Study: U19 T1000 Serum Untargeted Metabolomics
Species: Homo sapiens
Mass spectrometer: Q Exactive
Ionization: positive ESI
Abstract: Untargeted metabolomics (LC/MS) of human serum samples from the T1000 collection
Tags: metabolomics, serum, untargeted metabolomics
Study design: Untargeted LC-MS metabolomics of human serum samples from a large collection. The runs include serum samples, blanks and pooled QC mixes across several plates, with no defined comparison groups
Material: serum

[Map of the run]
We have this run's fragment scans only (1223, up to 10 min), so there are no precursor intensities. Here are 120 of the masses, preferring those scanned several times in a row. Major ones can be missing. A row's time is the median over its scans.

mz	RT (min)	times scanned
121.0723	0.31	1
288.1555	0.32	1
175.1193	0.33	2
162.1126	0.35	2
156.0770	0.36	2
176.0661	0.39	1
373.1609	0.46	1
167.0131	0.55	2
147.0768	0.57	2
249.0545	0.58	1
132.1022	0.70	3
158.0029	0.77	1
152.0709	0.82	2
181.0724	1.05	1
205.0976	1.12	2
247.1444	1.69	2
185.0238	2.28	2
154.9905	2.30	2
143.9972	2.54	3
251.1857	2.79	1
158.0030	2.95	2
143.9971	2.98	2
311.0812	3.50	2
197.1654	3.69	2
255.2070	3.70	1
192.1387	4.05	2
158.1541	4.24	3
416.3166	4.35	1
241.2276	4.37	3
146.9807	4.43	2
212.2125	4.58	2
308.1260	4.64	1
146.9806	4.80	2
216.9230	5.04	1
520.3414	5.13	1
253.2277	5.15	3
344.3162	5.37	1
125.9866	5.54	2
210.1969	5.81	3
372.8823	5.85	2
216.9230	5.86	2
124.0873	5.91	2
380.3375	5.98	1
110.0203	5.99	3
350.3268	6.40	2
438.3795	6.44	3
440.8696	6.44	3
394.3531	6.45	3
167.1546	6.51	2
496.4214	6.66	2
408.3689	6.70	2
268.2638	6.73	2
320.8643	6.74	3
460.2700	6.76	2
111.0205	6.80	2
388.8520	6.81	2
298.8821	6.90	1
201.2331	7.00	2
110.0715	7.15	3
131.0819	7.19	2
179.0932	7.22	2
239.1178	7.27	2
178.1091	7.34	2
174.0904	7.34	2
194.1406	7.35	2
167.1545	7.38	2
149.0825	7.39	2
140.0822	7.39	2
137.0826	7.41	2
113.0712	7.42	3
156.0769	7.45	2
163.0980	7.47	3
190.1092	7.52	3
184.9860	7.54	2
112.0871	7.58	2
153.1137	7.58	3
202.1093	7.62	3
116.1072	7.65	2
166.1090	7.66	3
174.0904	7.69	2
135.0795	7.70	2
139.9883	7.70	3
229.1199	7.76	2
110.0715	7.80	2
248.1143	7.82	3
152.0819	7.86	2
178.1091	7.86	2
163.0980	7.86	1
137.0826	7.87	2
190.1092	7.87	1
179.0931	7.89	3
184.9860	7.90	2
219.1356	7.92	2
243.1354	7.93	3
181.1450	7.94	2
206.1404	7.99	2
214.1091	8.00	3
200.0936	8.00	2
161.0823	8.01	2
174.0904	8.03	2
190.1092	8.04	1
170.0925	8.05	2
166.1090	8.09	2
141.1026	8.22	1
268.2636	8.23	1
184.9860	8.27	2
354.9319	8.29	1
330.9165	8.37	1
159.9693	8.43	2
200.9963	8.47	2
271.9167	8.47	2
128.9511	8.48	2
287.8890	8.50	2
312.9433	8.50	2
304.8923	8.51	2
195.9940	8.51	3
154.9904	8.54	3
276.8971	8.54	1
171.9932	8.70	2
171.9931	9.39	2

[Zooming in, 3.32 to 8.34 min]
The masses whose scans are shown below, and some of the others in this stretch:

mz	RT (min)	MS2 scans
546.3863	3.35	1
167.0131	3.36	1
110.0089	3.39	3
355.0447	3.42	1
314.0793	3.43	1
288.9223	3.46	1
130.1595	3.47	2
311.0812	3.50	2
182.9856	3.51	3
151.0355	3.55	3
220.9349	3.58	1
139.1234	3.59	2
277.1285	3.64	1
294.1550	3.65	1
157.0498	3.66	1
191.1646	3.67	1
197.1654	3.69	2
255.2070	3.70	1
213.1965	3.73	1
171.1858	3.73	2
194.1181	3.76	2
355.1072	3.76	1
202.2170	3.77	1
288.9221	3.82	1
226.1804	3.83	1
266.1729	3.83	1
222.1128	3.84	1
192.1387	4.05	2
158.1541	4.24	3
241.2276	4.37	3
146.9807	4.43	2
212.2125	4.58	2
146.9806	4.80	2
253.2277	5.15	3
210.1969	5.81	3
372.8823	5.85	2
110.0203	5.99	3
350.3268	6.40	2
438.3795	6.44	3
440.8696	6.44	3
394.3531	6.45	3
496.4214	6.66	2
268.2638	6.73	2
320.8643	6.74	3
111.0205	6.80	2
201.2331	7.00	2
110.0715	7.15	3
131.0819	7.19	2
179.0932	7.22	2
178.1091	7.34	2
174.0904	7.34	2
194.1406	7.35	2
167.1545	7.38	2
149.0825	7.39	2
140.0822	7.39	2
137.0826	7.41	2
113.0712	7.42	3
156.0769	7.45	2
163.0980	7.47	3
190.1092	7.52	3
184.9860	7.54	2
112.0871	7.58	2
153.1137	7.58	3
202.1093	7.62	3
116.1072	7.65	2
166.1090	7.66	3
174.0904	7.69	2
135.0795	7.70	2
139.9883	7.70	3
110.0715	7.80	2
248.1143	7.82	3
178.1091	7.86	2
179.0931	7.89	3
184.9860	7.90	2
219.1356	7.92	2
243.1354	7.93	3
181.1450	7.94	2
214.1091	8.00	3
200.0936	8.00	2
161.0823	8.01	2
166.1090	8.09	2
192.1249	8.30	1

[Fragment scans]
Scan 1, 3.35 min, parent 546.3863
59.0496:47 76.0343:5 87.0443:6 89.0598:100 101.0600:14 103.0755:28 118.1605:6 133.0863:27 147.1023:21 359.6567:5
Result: Tentative composition C25H56NO11+. Confidence 0.61. Class: Organooxygen compounds.
Structure candidates for C25H52O11 [M+NH4]+, most likely first: 0.24 CCCCOCCOCCOCCOCCOCCOCCOCCOCCOCCOCCOC; 0.76 something else
Fragment ions: 59.0496 C3H7O+; 87.0443 C4H7O2+; 89.0598 C4H9O2+; 101.0600 C5H9O2+; 103.0755 C5H11O2+; 133.0863 C6H13O3+; 147.1023 C7H15O3+

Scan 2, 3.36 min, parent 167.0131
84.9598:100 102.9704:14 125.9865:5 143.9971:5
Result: Likely inorganic or metal-containing ion. Confidence 0.80.

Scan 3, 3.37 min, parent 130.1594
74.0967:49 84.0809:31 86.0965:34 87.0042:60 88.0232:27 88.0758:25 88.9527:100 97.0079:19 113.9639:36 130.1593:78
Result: Ion formula C8H20N+; adduct and structure open. A better scan would help confirm this. Some main peaks are unassigned, so the spectrum may be mixed.

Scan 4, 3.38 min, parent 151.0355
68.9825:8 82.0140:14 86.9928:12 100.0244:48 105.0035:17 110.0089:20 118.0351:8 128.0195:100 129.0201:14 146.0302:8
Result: Likely magnesium adduct ion: MgC5H7N2O2+. Confidence 0.79.

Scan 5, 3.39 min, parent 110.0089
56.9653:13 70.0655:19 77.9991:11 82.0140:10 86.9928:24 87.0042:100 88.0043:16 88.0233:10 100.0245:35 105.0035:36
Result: Likely magnesium adduct ion: MgC3H4NO2+. Confidence 0.94.

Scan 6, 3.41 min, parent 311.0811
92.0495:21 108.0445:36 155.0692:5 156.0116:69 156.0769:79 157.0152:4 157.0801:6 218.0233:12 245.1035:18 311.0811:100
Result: [M+H]+ of Sulfadimethoxine (C12H14N4O4S); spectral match. COc1cc(NS(=O)(=O)c2ccc(N)cc2)nc(OC)n1 Alternative with the same formula: Sulfadoxine (COc1ncnc(NS(=O)(=O)c2ccc(N)cc2)c1OC).
Fragment ions: 92.0495 C6H6N+; 108.0445 C6H6NO+; 156.0116 C6H6NO2S+; 156.0769 C6H10N3O2+; 218.0233 C6H8N3O4S+ (loss of C6H7N); 245.1035 C12H13N4O2+ (loss of H2O2S); 311.0811 C12H15N4O4S+ (precursor)

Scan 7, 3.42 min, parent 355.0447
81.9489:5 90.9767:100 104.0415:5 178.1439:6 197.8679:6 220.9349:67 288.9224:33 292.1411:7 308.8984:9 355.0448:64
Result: Comes out with scan 6, and together they fit one molecule, C12H14N4O4S, as [M+H]+ there and [M+2Na-H]+ here. Without that clue: Likely inorganic or metal-containing ion. Confidence 0.80.

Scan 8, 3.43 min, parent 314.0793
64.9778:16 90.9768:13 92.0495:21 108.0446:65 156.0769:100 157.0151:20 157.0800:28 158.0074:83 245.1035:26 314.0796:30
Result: Low-mass fragments fit 156.0769 C6H10N3O2+, 108.0446 C6H6NO+, 92.0495 C6H6N+. Formula: undetermined. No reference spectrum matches.

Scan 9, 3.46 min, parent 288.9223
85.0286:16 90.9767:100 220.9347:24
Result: Likely inorganic or metal-containing ion. Confidence 0.80.

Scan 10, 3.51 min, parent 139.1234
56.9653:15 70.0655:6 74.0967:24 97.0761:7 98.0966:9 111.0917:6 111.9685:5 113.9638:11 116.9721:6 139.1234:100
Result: Tentative composition C8H15N2+. The call may need more than this one scan. Confidence 0.73.
Fragment ions: 70.0655 C4H8N+ (loss of C4H7N); 74.0967 C4H12N+ (loss of C4H3N); 97.0761 C5H9N2+ (loss of C3H6); 98.0966 C6H12N+ (loss of C2H3N); 111.0917 C6H11N2+ (loss of C2H4); 139.1234 C8H15N2+ (precursor)

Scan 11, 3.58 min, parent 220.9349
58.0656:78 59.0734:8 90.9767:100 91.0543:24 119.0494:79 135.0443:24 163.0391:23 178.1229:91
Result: Formula: undetermined. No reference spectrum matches.

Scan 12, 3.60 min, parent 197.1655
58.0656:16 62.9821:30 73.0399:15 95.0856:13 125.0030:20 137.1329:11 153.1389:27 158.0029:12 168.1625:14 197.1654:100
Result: Tentative composition C11H21N2O+. A better scan would help confirm this.

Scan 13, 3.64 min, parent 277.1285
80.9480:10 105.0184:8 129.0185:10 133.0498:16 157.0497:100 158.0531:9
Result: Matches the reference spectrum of Triethyl citrate. Formula C12H20O7, ion [M+H]+, structure CCOC(=O)CC(O)(CC(=O)OCC)C(=O)OCC. Compound class: Organic acids and derivatives > Carboxylic acids and derivatives.
Fragment ions: 105.0184 C3H5O4+; 129.0185 C5H5O4+; 133.0498 C5H9O4+; 157.0497 C7H9O4+

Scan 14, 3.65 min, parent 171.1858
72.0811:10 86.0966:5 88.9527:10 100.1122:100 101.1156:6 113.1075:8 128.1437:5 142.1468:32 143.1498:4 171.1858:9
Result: Ion C10H23N2+, likely [M+H]+ of C10H22N2; structure open. Confidence 0.89.
Structure candidates for C10H22N2 [M+H]+, most likely first: 0.17 N,N,N',N'-tetraethylethene-1,2-diamine, CCN(C=CN(CC)CC)CC; 0.83 something else
Fragment ions: 72.0811 C4H10N+ (loss of C6H13N); 86.0966 C5H12N+ (loss of C5H11N); 100.1122 C6H14N+ (loss of C4H9N); 113.1075 C6H13N2+ (loss of C4H10); 128.1437 C8H18N+ (loss of C2H5N); 171.1858 C10H23N2+ (precursor)

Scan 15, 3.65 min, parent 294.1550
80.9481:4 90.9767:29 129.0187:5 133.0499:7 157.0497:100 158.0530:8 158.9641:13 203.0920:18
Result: Appears at about the same time as scan 13, and together they fit one molecule, C12H20O7, as [M+H]+ there and [M+NH4]+ here. Likely Triethyl citrate, CCOC(=O)CC(O)(CC(=O)OCC)C(=O)OCC (C12H20O7, [M+NH4]+). Confidence 0.89. Class: Carboxylic acids and derivatives.
Structure candidates for C12H20O7 [M+NH4]+, most likely first: 0.89 Triethyl citrate, CCOC(=O)CC(O)(CC(=O)OCC)C(=O)OCC; 0.11 something else
Fragment ions: 129.0187 C5H5O4+; 133.0499 C5H9O4+; 157.0497 C7H9O4+; 203.0920 C9H15O5+ (loss of C3H9NO2)

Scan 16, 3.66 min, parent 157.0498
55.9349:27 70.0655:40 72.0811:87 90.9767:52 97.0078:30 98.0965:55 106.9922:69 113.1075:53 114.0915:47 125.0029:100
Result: Formula: undetermined. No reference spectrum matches.

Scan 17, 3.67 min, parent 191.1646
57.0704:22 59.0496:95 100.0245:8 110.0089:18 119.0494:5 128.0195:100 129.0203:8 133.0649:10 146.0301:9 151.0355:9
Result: Ion C10H23O3+, likely [M+H]+ of C10H22O3; structure open. Some main peaks are unassigned, so the spectrum may be mixed.

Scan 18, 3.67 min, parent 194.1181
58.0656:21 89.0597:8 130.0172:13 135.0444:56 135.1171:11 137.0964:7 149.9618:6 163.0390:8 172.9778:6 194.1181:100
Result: Tentative composition C11H16NO2+. Confidence 0.62.
Structure candidates, most likely first: 0.34 (3-carboxyphenyl)methyl-trimethylazanium, C[N+](C)(C)Cc1cccc(C(=O)O)c1 as [M]+; 0.12 (4-carboxyphenyl)methyl-trimethylazanium, C[N+](C)(C)Cc1ccc(C(=O)O)cc1 as [M]+; 0.05 1,3-Benzodioxolylbutanamine, CCC(N)Cc1ccc2c(c1)OCO2 as [M+H]+; 0.49 something else
Fragment ions: 58.0656 C3H8N+; 135.0444 C8H7O2+ (loss of C3H9N); 135.1171 C10H15+ (loss of CHNO2); 137.0964 C9H13O+ (loss of C2H3NO); 194.1181 C11H16NO2+ (precursor)

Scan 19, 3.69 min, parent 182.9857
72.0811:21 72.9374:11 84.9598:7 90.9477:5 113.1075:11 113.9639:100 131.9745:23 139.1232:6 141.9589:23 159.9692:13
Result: Likely inorganic or metal-containing ion. Confidence 0.80.

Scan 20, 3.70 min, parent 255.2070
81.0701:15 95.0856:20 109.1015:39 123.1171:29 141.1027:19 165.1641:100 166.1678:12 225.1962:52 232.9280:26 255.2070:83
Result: Tentative composition C14H27N2O2+. Confidence 0.85.
Fragment ions: 81.0701 C6H9+; 95.0856 C7H11+; 109.1015 C8H13+; 123.1171 C9H15+; 141.1027 C7H13N2O+; 165.1641 C12H21+ (loss of C2H6N2O2); 225.1962 C13H25N2O+ (loss of CH2O); 255.2070 C14H27N2O2+ (precursor)

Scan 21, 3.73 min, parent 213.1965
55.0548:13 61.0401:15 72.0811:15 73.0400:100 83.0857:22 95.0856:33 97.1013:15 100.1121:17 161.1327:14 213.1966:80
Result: Ion C12H25N2O+, likely [M+H]+ of C12H24N2O; structure open. Confidence 0.86.
Fragment ions: 55.0548 C4H7+; 72.0811 C4H10N+; 73.0400 C2H5N2O+; 83.0857 C6H11+; 95.0856 C7H11+; 97.1013 C7H13+; 100.1121 C6H14N+; 213.1966 C12H25N2O+ (precursor)

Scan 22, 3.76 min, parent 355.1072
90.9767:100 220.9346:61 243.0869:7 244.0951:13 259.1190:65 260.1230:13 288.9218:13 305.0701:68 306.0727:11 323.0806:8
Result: Ion formula C14H19N4O5S+; adduct and structure open. A better scan would help confirm this. Some main peaks are unassigned, so the spectrum may be mixed.

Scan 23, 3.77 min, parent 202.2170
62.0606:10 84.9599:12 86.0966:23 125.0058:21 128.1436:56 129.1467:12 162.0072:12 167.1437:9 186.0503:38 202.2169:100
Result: Ion C12H28NO+, likely [M+H]+ of C12H27NO; structure open.

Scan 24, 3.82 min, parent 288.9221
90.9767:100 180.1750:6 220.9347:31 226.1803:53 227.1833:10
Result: Likely inorganic or metal-containing ion. A better scan would help confirm this. Confidence 0.78.

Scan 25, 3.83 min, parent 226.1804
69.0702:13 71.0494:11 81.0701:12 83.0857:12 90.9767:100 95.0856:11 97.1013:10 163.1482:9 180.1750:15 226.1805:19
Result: Tentative composition C13H24NO2+.

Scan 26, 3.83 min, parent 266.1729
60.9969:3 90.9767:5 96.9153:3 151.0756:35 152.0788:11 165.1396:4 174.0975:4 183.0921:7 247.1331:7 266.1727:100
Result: Ion formula C13H25NNaO3+; adduct and structure open. Another ion of the same compound would help confirm this.

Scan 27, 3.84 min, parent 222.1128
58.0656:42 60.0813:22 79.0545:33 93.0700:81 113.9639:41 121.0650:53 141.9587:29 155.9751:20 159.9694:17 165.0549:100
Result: Ion C12H16NO3+, likely [M+H]+ of C12H15NO3; structure open. Confidence 0.77.
Fragment ions: 58.0656 C3H8N+; 60.0813 C3H10N+; 79.0545 C6H7+; 93.0700 C7H9+; 121.0650 C8H9O+; 165.0549 C9H9O3+ (loss of C3H7N)

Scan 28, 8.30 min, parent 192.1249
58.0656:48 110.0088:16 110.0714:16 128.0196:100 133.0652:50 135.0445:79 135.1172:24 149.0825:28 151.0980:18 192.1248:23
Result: Ion formula C9H14N5+; adduct and structure open. A better scan would help confirm this. Some main peaks are unassigned, so the spectrum may be mixed.

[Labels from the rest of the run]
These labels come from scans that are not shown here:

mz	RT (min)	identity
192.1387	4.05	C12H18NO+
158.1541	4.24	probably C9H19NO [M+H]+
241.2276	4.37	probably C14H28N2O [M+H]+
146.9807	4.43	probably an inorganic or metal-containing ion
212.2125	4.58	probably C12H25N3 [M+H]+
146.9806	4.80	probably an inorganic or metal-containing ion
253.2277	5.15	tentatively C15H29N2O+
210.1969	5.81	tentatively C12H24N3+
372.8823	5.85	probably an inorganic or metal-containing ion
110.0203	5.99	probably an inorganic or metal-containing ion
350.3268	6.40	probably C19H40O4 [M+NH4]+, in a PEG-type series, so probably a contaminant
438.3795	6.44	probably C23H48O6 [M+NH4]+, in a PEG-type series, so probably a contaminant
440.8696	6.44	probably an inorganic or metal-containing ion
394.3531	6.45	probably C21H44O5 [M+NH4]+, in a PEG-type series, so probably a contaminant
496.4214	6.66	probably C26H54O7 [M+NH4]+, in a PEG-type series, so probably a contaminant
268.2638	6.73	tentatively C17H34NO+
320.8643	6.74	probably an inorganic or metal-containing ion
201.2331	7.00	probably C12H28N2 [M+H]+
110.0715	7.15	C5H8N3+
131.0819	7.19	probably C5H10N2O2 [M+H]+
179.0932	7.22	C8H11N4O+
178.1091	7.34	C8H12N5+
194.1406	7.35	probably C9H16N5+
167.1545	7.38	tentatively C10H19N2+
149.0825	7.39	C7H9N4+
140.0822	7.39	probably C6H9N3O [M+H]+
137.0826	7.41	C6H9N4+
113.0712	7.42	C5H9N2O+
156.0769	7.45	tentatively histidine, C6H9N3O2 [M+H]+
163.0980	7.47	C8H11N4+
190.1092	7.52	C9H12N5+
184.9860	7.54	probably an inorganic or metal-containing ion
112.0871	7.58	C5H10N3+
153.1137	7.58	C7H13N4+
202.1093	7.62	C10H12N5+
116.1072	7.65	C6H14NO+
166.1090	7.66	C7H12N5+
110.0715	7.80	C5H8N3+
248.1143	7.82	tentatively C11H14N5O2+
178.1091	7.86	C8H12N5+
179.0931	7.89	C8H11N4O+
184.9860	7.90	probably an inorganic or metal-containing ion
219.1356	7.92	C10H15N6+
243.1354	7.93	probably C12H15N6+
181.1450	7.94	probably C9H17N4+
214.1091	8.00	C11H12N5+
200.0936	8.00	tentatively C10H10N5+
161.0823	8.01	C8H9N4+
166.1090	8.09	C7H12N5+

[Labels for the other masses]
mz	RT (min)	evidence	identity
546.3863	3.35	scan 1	tentatively C25H56NO11+
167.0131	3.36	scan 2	probably an inorganic or metal-containing ion
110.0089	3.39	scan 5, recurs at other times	probably a magnesium adduct ion (perhaps background, or a peak's tail)
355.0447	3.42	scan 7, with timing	probably [M+2Na-H]+ of the molecule that gives 311.0812 (putatively Sulfadimethoxine or an isomer), often an added standard
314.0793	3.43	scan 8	not assigned
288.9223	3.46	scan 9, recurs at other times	probably an inorganic or metal-containing ion (perhaps background, or a peak's tail)
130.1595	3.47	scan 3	probably C8H20N+ (the spectrum may be mixed)
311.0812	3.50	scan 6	putatively Sulfadimethoxine or an isomer, C12H14N4O4S [M+H]+, often an added standard
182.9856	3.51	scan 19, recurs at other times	probably an inorganic or metal-containing ion (perhaps background, or a peak's tail)
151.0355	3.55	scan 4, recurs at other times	probably a magnesium adduct ion (perhaps background, or a peak's tail)
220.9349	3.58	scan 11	not assigned
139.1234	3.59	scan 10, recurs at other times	tentatively C8H15N2+ (perhaps background, or a peak's tail)
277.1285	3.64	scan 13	putatively Triethyl citrate, C12H20O7 [M+H]+, usually a lab contaminant
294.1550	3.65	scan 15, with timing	probably [M+NH4]+ of the molecule that gives 277.1285 (putatively Triethyl citrate), usually a lab contaminant
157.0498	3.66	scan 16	not assigned
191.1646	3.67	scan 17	probably C10H22O3 [M+H]+ (the spectrum may be mixed)
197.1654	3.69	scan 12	tentatively C11H21N2O+
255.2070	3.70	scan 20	tentatively C14H27N2O2+
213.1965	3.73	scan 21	probably C12H24N2O [M+H]+
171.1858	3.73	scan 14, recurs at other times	probably C10H22N2 [M+H]+ (perhaps background, or a peak's tail)
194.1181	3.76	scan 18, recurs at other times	tentatively C11H16NO2+ (perhaps background, or a peak's tail)
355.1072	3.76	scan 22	probably C14H19N4O5S+ (the spectrum may be mixed)
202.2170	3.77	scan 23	probably C12H27NO [M+H]+
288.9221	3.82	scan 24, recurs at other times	probably an inorganic or metal-containing ion (perhaps background, or a peak's tail)
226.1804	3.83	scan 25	tentatively C13H24NO2+
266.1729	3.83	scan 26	probably C13H25NNaO3+
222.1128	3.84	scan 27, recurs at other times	probably C12H15NO3 [M+H]+ (perhaps background, or a peak's tail)
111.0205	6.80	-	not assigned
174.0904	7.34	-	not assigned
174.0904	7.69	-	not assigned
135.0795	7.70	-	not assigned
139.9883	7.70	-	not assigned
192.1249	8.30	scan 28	probably C9H14N5+ (the spectrum may be mixed)

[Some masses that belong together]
- At 3.50 min, 2 masses probably come from one molecule, putatively Sulfadimethoxine or an isomer (C12H14N4O4S), often an added standard: 311.0812 [M+H]+ and 355.0447 [M+2Na-H]+.
- At 3.64 min, 2 masses probably come from one molecule, putatively Triethyl citrate (C12H20O7), usually a lab contaminant: 277.1285 [M+H]+ and 294.1550 [M+NH4]+.